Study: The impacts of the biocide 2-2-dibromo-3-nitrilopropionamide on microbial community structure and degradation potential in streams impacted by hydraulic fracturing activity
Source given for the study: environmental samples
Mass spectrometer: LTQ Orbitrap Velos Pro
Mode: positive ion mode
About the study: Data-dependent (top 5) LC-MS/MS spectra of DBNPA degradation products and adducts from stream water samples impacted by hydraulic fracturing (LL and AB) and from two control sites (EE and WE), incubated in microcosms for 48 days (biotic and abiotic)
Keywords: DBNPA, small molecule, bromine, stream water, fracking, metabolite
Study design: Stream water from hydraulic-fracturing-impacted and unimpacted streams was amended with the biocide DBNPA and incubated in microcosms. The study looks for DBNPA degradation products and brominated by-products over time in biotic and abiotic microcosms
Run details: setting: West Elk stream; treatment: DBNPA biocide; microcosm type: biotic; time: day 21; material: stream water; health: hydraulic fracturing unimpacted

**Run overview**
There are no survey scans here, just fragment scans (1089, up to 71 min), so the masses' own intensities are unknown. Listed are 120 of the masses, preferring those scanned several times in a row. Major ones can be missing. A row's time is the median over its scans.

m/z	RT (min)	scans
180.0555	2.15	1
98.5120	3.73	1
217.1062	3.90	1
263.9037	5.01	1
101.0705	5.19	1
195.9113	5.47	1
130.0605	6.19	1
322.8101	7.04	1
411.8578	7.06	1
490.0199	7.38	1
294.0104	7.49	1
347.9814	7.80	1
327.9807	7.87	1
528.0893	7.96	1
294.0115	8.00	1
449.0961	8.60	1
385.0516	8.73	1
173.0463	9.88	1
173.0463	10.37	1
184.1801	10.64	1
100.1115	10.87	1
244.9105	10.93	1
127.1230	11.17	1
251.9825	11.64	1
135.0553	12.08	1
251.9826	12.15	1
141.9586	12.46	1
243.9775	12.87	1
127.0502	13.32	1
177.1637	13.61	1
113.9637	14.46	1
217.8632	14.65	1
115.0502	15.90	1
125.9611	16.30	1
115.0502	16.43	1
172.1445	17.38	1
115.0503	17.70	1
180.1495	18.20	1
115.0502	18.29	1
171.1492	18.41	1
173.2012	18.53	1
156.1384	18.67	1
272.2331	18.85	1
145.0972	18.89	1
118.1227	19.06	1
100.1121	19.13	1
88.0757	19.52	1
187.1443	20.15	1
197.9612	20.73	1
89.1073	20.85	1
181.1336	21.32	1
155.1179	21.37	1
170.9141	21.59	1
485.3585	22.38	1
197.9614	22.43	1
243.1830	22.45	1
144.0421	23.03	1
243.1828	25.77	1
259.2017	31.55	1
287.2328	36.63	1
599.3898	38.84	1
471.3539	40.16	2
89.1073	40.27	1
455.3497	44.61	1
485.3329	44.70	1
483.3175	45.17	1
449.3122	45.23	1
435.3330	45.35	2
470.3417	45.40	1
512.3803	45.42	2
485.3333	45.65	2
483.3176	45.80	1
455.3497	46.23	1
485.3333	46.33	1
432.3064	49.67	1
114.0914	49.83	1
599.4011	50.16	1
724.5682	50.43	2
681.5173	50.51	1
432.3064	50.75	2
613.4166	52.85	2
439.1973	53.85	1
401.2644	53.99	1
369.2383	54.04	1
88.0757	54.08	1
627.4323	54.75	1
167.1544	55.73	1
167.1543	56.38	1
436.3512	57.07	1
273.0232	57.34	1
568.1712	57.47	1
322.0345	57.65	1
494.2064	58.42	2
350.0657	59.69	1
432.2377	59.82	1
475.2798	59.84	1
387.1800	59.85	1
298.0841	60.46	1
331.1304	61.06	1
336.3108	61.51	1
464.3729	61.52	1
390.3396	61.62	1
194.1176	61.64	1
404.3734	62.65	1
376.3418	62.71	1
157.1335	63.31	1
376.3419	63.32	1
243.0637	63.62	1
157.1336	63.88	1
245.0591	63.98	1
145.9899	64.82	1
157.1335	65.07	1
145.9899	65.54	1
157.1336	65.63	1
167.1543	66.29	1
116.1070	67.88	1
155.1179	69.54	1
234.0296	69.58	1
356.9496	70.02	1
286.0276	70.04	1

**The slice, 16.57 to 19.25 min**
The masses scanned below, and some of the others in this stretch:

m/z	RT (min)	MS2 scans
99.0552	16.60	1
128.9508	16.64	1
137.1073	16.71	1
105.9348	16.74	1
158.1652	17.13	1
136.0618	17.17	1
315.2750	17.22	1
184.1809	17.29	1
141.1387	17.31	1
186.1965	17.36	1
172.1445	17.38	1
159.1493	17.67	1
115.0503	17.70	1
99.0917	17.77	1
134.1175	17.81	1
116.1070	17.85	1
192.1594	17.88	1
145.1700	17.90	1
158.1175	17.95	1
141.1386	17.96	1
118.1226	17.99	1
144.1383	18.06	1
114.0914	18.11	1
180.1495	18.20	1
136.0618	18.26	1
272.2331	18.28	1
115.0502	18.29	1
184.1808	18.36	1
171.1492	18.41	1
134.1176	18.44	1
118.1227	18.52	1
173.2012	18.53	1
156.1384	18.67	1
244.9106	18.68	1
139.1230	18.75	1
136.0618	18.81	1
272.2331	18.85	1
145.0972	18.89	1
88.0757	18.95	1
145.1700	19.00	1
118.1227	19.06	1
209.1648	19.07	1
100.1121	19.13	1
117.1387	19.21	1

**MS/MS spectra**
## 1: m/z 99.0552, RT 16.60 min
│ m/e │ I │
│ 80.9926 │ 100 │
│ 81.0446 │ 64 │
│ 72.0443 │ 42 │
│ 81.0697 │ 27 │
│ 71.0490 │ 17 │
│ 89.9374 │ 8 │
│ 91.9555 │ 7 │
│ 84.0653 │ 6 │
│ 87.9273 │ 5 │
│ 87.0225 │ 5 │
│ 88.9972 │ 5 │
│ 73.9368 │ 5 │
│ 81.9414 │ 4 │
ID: Ion C4H7N2O+, likely [M+H]+ of C4H6N2O; structure open.

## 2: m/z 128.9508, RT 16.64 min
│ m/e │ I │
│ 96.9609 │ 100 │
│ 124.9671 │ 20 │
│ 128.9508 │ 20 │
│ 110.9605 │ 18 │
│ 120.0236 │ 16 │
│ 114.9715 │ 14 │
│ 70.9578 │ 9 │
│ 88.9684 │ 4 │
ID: Reads as inorganic or metal-containing ion. Estimated probability 0.80.

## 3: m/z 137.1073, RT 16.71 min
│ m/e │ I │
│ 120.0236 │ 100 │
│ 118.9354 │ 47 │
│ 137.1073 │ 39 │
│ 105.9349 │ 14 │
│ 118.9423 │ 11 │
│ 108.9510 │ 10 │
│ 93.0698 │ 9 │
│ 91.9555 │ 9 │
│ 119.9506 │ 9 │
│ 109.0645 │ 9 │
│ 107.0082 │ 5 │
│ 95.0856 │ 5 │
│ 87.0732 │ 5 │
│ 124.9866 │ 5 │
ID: Tentative composition C8H13N2+. Much of the strong signal is not assigned to this ion.

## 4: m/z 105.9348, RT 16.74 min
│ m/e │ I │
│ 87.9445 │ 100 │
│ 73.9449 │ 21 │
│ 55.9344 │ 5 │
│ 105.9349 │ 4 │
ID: Reads as inorganic or metal-containing ion. Estimated probability 0.80.

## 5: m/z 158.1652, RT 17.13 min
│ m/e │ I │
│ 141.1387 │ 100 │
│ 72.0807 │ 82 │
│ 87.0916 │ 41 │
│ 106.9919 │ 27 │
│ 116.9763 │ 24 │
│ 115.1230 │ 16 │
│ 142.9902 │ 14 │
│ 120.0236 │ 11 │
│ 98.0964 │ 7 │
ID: Ion C8H20N3+, likely [M+H]+ of C8H19N3; structure open. Estimated probability 0.95.
Fragment ions:
- m/z 72.0807 C4H10N+ loss of C4H10N2
- m/z 87.0916 C4H11N2+ loss of C4H9N
- m/z 98.0964 C6H12N+ loss of C2H8N2
- m/z 115.1230 C6H15N2+ loss of C2H5N
- m/z 141.1387 C8H17N2+ loss of NH3
Ranked candidates for C8H19N3 [M+H]+:
- 1,4,7-Triazacycloundecane, C1CCNCCNCCNC1: 0.09
- N=CCCCNCCCCN (in silico): 0.05
- other: 0.86

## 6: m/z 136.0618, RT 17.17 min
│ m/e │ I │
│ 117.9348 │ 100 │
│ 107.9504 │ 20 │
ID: Tentative composition C5H6N5+. Much of the strong signal is not assigned to this ion.

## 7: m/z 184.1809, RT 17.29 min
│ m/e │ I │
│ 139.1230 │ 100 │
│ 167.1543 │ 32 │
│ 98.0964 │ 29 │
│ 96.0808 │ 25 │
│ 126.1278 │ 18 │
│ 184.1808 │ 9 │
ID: Ion C10H22N3+, likely [M+H]+ of C10H21N3; structure open. Estimated probability 0.72.
Fragment ions:
- m/z 96.0808 C6H10N+ loss of C4H12N2
- m/z 98.0964 C6H12N+ loss of C4H10N2
- m/z 126.1278 C8H16N+ loss of C2H6N2
- m/z 139.1230 C8H15N2+ loss of C2H7N
- m/z 167.1543 C10H19N2+ loss of NH3
- m/z 184.1808 precursor

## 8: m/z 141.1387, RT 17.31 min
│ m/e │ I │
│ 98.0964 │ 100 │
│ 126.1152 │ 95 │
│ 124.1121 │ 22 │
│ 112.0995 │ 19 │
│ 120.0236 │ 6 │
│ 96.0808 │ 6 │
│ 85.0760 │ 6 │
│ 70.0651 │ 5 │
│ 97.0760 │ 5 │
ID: The ion is C8H17N2+. Estimated probability 1.00.
Fragment ions:
- m/z 70.0651 C4H8N+ loss of C4H9N
- m/z 85.0760 C4H9N2+ loss of C4H8
- m/z 96.0808 C6H10N+ loss of C2H7N
- m/z 97.0760 C5H9N2+ loss of C3H8
- m/z 98.0964 C6H12N+ loss of C2H5N
- m/z 124.1121 C8H14N+ loss of NH3

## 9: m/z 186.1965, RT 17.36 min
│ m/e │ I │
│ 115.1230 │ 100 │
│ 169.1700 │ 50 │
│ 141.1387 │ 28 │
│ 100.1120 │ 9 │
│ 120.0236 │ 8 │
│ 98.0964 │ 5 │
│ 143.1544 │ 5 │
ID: Ion C10H24N3+, likely [M+H]+ of C10H23N3; structure open. Estimated probability 0.97.
Fragment ions:
- m/z 98.0964 C6H12N+ loss of C4H12N2
- m/z 100.1120 C6H14N+ loss of C4H10N2
- m/z 115.1230 C6H15N2+ loss of C4H9N
- m/z 141.1387 C8H17N2+ loss of C2H7N
- m/z 143.1544 C8H19N2+ loss of C2H5N
- m/z 169.1700 C10H21N2+ loss of NH3

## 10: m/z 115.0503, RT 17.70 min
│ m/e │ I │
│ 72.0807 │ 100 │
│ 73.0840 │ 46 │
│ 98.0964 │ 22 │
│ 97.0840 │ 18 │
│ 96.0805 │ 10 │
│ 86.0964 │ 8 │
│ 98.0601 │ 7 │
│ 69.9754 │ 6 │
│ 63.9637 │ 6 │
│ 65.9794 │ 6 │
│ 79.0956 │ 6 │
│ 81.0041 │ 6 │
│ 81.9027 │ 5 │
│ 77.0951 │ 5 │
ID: Ion C4H7N2O2+, likely [M+H]+ of C4H6N2O2; structure open. Much of the strong signal is not assigned to this ion.

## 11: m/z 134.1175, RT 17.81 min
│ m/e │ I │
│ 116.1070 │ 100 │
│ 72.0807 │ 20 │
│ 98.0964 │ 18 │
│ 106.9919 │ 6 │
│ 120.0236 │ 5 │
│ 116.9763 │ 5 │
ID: Ion C6H16NO2+, likely [M+H]+ of C6H15NO2; structure open. Estimated probability 0.96. Class: Organonitrogen compounds.
Fragment ions:
- m/z 72.0807 C4H10N+ loss of C2H6O2
- m/z 98.0964 C6H12N+ loss of 2 H2O
- m/z 116.1070 C6H14NO+ loss of H2O

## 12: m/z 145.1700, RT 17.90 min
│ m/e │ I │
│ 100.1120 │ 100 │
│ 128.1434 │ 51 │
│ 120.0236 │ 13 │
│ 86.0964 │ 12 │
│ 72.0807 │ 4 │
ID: Ion C8H21N2+, likely [M+H]+ of C8H20N2; structure open. Estimated probability 0.96. Class: Organonitrogen compounds.
Fragment ions:
- m/z 72.0807 C4H10N+ loss of C4H11N
- m/z 86.0964 C5H12N+ loss of C3H9N
- m/z 100.1120 C6H14N+ loss of C2H7N
- m/z 128.1434 C8H18N+ loss of NH3

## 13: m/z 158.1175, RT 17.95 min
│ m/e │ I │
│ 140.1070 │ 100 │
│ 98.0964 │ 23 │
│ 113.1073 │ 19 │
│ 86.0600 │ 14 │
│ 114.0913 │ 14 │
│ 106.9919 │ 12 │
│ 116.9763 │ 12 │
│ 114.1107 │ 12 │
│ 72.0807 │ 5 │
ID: Ion C8H16NO2+, likely [M+H]+ of C8H15NO2; structure open. Estimated probability 0.83.
Fragment ions:
- m/z 72.0807 C4H10N+ loss of C4H6O2
- m/z 86.0600 C4H8NO+ loss of C4H8O
- m/z 98.0964 C6H12N+ loss of C2H4O2
- m/z 114.0913 C6H12NO+ loss of C2H4O
- m/z 140.1070 C8H14NO+ loss of H2O

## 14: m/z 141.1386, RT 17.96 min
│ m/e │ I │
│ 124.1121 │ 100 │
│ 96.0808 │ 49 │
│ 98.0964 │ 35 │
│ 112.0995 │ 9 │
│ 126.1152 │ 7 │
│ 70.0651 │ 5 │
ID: Ion C8H17N2+, likely [M+H]+ of C8H16N2; structure open. Estimated probability 0.95.
Fragment ions:
- m/z 70.0651 C4H8N+ loss of C4H9N
- m/z 96.0808 C6H10N+ loss of C2H7N
- m/z 98.0964 C6H12N+ loss of C2H5N
- m/z 124.1121 C8H14N+ loss of NH3

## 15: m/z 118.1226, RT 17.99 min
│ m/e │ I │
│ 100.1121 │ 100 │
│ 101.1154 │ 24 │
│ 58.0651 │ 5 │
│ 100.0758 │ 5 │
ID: Ion C6H16NO+, likely [M+H]+ of C6H15NO; structure open. Estimated probability 0.99.
Fragment ions:
- m/z 58.0651 C3H8N+ loss of C3H8O
- m/z 100.1121 C6H14N+ loss of H2O

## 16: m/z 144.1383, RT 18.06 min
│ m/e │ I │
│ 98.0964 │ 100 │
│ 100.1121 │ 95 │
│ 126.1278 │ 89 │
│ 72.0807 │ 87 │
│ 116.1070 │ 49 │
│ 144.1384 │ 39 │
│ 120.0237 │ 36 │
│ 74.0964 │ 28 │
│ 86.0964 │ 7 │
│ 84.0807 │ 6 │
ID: Ion C8H18NO+, likely [M+H]+ of C8H17NO; structure open. Estimated probability 0.97.
Fragment ions:
- m/z 72.0807 C4H10N+ loss of C4H8O
- m/z 74.0964 C4H12N+ loss of C4H6O
- m/z 84.0807 C5H10N+ loss of C3H8O
- m/z 86.0964 C5H12N+ loss of C3H6O
- m/z 98.0964 C6H12N+ loss of C2H6O
- m/z 100.1121 C6H14N+ loss of C2H4O
- m/z 116.1070 C6H14NO+ loss of C2H4
- m/z 126.1278 C8H16N+ loss of H2O
- m/z 144.1384 precursor

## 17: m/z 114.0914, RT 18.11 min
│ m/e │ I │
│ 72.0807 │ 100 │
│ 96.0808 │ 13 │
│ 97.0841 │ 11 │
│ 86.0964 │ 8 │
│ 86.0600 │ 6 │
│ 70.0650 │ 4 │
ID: The ion is C6H12NO+. Estimated probability 1.00.
Fragment ions:
- m/z 70.0650 C4H8N+ loss of C2H4O
- m/z 72.0807 C4H10N+ loss of C2H2O
- m/z 86.0600 C4H8NO+ loss of C2H4
- m/z 86.0964 C5H12N+ loss of CO
- m/z 96.0808 C6H10N+ loss of H2O

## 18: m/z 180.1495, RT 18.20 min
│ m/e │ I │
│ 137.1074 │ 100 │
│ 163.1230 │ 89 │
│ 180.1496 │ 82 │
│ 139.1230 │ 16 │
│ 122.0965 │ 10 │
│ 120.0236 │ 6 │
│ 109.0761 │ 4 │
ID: Ion C10H18N3+, likely [M+H]+ of C10H17N3; structure open. Estimated probability 0.77.
Fragment ions:
- m/z 109.0761 C6H9N2+ loss of C4H9N
- m/z 122.0965 C8H12N+ loss of C2H6N2
- m/z 137.1074 C8H13N2+ loss of C2H5N
- m/z 139.1230 C8H15N2+ loss of C2H3N
- m/z 163.1230 C10H15N2+ loss of NH3
- m/z 180.1496 precursor

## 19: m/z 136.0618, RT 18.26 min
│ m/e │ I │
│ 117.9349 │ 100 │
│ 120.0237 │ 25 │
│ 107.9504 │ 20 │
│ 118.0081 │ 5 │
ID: Tentative composition C5H6N5+. Much of the strong signal is not assigned to this ion.

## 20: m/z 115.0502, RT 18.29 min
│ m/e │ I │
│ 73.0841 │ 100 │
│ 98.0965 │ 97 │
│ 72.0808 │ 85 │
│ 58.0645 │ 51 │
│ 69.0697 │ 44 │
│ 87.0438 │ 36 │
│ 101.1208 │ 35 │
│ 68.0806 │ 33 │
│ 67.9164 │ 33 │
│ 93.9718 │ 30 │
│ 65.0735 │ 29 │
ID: Tentative composition C4H7N2O2+. Much of the strong signal is not assigned to this ion.

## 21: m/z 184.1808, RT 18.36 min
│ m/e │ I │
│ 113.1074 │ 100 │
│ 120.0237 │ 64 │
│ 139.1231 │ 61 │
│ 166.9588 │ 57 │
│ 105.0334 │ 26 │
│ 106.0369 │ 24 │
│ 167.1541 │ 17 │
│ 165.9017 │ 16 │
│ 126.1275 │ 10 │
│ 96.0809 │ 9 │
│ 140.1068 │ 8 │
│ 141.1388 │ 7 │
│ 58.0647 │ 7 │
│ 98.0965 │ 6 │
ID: Tentative composition C10H22N3+. The call may need more than this one scan.

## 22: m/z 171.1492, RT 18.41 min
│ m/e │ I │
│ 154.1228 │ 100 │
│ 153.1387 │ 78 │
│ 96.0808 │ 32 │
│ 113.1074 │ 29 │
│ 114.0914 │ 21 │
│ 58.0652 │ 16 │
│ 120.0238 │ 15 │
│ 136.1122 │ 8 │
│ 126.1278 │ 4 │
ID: Ion C9H19N2O+, likely [M+H]+ of C9H18N2O; structure open. Estimated probability 0.82.
Fragment ions:
- m/z 58.0652 C3H8N+
- m/z 96.0808 C6H10N+ loss of C3H9NO
- m/z 113.1074 C6H13N2+ loss of C3H6O
- m/z 114.0914 C6H12NO+ loss of C3H7N
- m/z 126.1278 C8H16N+ loss of CH3NO
- m/z 136.1122 C9H14N+ loss of H2O + NH3
- m/z 153.1387 C9H17N2+ loss of H2O
- m/z 154.1228 C9H16NO+ loss of NH3

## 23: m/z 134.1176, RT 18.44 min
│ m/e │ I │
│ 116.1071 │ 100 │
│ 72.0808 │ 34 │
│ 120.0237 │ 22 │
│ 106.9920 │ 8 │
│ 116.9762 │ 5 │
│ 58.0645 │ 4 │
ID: Tentative composition C6H16NO2+. The call may need more than this one scan. Estimated probability 0.80.
Fragment ions:
- m/z 58.0645 C3H8N+ loss of C3H8O2
- m/z 72.0808 C4H10N+ loss of C2H6O2
- m/z 116.1071 C6H14NO+ loss of H2O

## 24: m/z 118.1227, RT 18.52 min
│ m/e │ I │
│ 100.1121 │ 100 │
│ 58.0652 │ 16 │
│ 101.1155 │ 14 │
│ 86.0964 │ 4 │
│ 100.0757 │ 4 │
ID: Tentative composition C6H16NO+. The call may need more than this one scan. Estimated probability 0.82.
Fragment ions:
- m/z 58.0652 C3H8N+ loss of C3H8O
- m/z 86.0964 C5H12N+ loss of CH4O
- m/z 100.1121 C6H14N+ loss of H2O

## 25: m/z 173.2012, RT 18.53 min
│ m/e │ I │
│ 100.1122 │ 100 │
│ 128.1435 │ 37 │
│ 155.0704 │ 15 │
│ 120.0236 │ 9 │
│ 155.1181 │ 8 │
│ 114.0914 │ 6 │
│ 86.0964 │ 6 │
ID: Ion C10H25N2+, likely [M+H]+ of C10H24N2; structure open. Estimated probability 0.88. Class: Organonitrogen compounds.
Fragment ions:
- m/z 86.0964 C5H12N+ loss of C5H13N
- m/z 100.1122 C6H14N+ loss of C4H11N
- m/z 128.1435 C8H18N+ loss of C2H7N

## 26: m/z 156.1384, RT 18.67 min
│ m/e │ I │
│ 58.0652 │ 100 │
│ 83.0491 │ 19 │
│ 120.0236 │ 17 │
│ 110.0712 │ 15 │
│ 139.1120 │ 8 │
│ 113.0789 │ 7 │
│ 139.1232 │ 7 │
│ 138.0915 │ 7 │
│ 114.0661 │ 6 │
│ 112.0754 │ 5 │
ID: Ion C9H18NO+, likely [M+H]+ of C9H17NO; structure open. Estimated probability 0.97. Class: Piperidines.
Fragment ions:
- m/z 58.0652 C3H8N+ loss of C6H10O
- m/z 83.0491 C5H7O+ loss of C4H11N
- m/z 112.0754 C6H10NO+ loss of C3H8
- m/z 139.1120 C9H15O+ loss of NH3
Ranked candidates for C9H17NO [M+H]+:
- Triacetonamine, CC1(C)CC(=O)CC(C)(C)N1: 0.42
- 3-amino-3,5,5-trimethylcyclohexan-1-one, CC1(C)CC(=O)CC(C)(N)C1: 0.06
- 6-amino-2,6-dimethylhept-2-en-4-one, CC(C)=CC(=O)CC(C)(C)N: 0.03
- other: 0.49

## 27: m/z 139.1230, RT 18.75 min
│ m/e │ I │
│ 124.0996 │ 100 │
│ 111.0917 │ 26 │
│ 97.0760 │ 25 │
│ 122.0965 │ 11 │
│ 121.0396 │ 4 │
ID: Ion C8H15N2+, likely [M+H]+ of C8H14N2; structure open. Estimated probability 0.98.
Fragment ions:
- m/z 97.0760 C5H9N2+ loss of C3H6
- m/z 111.0917 C6H11N2+ loss of C2H4
- m/z 122.0965 C8H12N+ loss of NH3
Ranked candidates for C8H14N2 [M+H]+:
- 2,3,5,6-tetramethyl-1,2-dihydropyrazine, CC1=NC(C)=C(C)NC1C: 0.06
- 5-methyl-6-propan-2-yl-2,3-dihydropyrazine, CC1=NCCN=C1C(C)C: 0.06
- 5,6,7-trimethyl-2,3-dihydro-1H-1,4-diazepine, CC1=NCCNC(C)=C1C: 0.03
- other: 0.85

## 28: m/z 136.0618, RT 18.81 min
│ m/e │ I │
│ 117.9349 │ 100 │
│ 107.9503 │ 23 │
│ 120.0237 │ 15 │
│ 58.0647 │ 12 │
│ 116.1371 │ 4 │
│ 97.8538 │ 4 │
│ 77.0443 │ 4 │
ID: Tentative composition C5H6N5+. Much of the strong signal is not assigned to this ion.

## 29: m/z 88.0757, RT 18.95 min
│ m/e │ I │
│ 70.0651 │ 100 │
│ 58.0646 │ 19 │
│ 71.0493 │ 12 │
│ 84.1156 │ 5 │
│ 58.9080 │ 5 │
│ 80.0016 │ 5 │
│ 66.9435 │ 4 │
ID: Ion C4H10NO+, likely [M+H]+ of C4H9NO; structure open. Estimated probability 0.78.
Fragment ions:
- m/z 58.0646 C3H8N+ loss of CH2O
- m/z 70.0651 C4H8N+ loss of H2O
- m/z 71.0493 C4H7O+ loss of NH3
Ranked candidates for C4H9NO [M+H]+:
- 2-methylazetidin-2-ol, CC1(O)CCN1: 0.05
- 3-aminobut-3-en-2-ol, C=C(N)C(C)O: 0.05
- 1-imino-2-methylpropan-2-ol, CC(C)(O)C=N: 0.03
- other: 0.87

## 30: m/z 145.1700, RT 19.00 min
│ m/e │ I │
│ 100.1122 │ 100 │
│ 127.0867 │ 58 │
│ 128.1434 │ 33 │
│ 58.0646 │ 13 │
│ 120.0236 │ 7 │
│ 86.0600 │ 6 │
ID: Ion C8H21N2+, likely [M+H]+ of C8H20N2; structure open. Estimated probability 0.95. Class: Organonitrogen compounds.
Fragment ions:
- m/z 58.0646 C3H8N+ loss of C5H13N
- m/z 100.1122 C6H14N+ loss of C2H7N
- m/z 128.1434 C8H18N+ loss of NH3

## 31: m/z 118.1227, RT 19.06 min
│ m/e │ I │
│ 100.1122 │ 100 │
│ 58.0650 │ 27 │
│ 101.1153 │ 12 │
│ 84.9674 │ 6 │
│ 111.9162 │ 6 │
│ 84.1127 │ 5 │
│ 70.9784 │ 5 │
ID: Ion C6H16NO+, likely [M+H]+ of C6H15NO; structure open. Estimated probability 0.98.
Fragment ions:
- m/z 58.0650 C3H8N+ loss of C3H8O
- m/z 100.1122 C6H14N+ loss of H2O

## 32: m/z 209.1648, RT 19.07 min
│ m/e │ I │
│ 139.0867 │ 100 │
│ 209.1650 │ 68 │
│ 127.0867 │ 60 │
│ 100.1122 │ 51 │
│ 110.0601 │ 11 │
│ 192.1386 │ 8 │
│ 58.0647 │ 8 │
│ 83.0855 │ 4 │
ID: Ion C12H21N2O+, likely [M+H]+ of C12H20N2O; structure open. Estimated probability 0.92.
Fragment ions:
- m/z 58.0647 C3H8N+
- m/z 83.0855 C6H11+
- m/z 100.1122 C6H14N+
- m/z 110.0601 C6H8NO+ loss of C6H13N
- m/z 127.0867 C6H11N2O+ loss of C6H10
- m/z 139.0867 C7H11N2O+ loss of C5H10
- m/z 192.1386 C12H18NO+ loss of NH3
- m/z 209.1650 precursor

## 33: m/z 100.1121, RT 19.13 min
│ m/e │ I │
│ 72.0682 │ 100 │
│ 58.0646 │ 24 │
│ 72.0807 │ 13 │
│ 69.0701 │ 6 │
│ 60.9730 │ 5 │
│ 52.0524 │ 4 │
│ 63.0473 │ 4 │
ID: Elutes with scan 31, and together they fit one molecule, C6H15NO, as [M+H]+ there and [M+H-H2O]+ here. That would make the ion C6H14N+.

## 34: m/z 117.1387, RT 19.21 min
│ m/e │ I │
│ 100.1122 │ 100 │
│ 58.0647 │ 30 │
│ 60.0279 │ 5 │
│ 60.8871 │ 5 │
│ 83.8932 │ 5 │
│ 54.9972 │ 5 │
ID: Ion C6H17N2+, likely [M+H]+ of C6H16N2; structure open. Estimated probability 0.96.
Fragment ions:
- m/z 58.0647 C3H8N+ loss of C3H9N
- m/z 100.1122 C6H14N+ loss of NH3

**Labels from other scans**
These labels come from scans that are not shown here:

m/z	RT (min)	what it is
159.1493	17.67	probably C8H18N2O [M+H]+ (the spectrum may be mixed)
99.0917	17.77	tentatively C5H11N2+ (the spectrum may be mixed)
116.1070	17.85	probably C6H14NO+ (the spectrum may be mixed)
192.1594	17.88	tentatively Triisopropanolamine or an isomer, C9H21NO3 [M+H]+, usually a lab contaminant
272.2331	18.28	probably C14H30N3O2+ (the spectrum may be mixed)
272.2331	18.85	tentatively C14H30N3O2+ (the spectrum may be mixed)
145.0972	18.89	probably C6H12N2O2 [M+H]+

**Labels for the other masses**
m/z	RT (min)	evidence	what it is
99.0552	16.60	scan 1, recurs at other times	probably C4H6N2O [M+H]+ (perhaps background, or a peak's tail)
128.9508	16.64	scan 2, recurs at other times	probably an inorganic or metal-containing ion (perhaps background, or a peak's tail)
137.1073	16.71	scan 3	tentatively C8H13N2+ (the spectrum may be mixed)
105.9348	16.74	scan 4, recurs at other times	probably an inorganic or metal-containing ion (perhaps background, or a peak's tail)
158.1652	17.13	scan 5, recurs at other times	probably C8H19N3 [M+H]+ (perhaps background, or a peak's tail)
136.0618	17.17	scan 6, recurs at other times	tentatively C5H6N5+ (the spectrum may be mixed) (perhaps background, or a peak's tail)
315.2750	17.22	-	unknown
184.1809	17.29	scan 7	probably C10H21N3 [M+H]+
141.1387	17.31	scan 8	C8H17N2+
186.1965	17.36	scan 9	probably C10H23N3 [M+H]+
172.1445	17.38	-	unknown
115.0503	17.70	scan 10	probably C4H6N2O2 [M+H]+ (the spectrum may be mixed)
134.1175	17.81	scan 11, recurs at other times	probably C6H15NO2 [M+H]+ (perhaps background, or a peak's tail)
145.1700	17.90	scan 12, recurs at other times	probably C8H20N2 [M+H]+ (perhaps background, or a peak's tail)
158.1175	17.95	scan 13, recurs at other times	probably C8H15NO2 [M+H]+ (perhaps background, or a peak's tail)
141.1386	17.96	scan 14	probably C8H16N2 [M+H]+
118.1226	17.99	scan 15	probably C6H15NO [M+H]+
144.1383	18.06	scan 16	probably C8H17NO [M+H]+
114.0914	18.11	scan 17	C6H12NO+
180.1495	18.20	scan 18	probably C10H17N3 [M+H]+
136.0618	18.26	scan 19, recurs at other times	tentatively C5H6N5+ (the spectrum may be mixed) (perhaps background, or a peak's tail)
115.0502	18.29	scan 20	tentatively C4H7N2O2+ (the spectrum may be mixed)
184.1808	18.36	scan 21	tentatively C10H22N3+
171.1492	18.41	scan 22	probably C9H18N2O [M+H]+
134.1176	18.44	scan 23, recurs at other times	tentatively C6H16NO2+ (perhaps background, or a peak's tail)
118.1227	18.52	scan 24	tentatively C6H16NO+
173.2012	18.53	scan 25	probably C10H24N2 [M+H]+
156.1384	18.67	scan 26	probably C9H17NO [M+H]+
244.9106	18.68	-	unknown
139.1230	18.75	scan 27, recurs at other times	probably C8H14N2 [M+H]+ (perhaps background, or a peak's tail)
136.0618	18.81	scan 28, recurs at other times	tentatively C5H6N5+ (the spectrum may be mixed) (perhaps background, or a peak's tail)
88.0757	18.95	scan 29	probably C4H9NO [M+H]+
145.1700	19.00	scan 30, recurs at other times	probably C8H20N2 [M+H]+ (perhaps background, or a peak's tail)
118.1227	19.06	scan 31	probably C6H15NO [M+H]+
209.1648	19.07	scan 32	probably C12H20N2O [M+H]+
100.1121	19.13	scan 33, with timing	probably [M+H-H2O]+ of the molecule that gives 118.1227 (C6H15NO)
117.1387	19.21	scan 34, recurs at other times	probably C6H16N2 [M+H]+ (perhaps background, or a peak's tail)

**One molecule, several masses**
- At 19.06 min, 2 masses probably come from one molecule, C6H15NO: 118.1227 [M+H]+ and 100.1121 [M+H-H2O]+.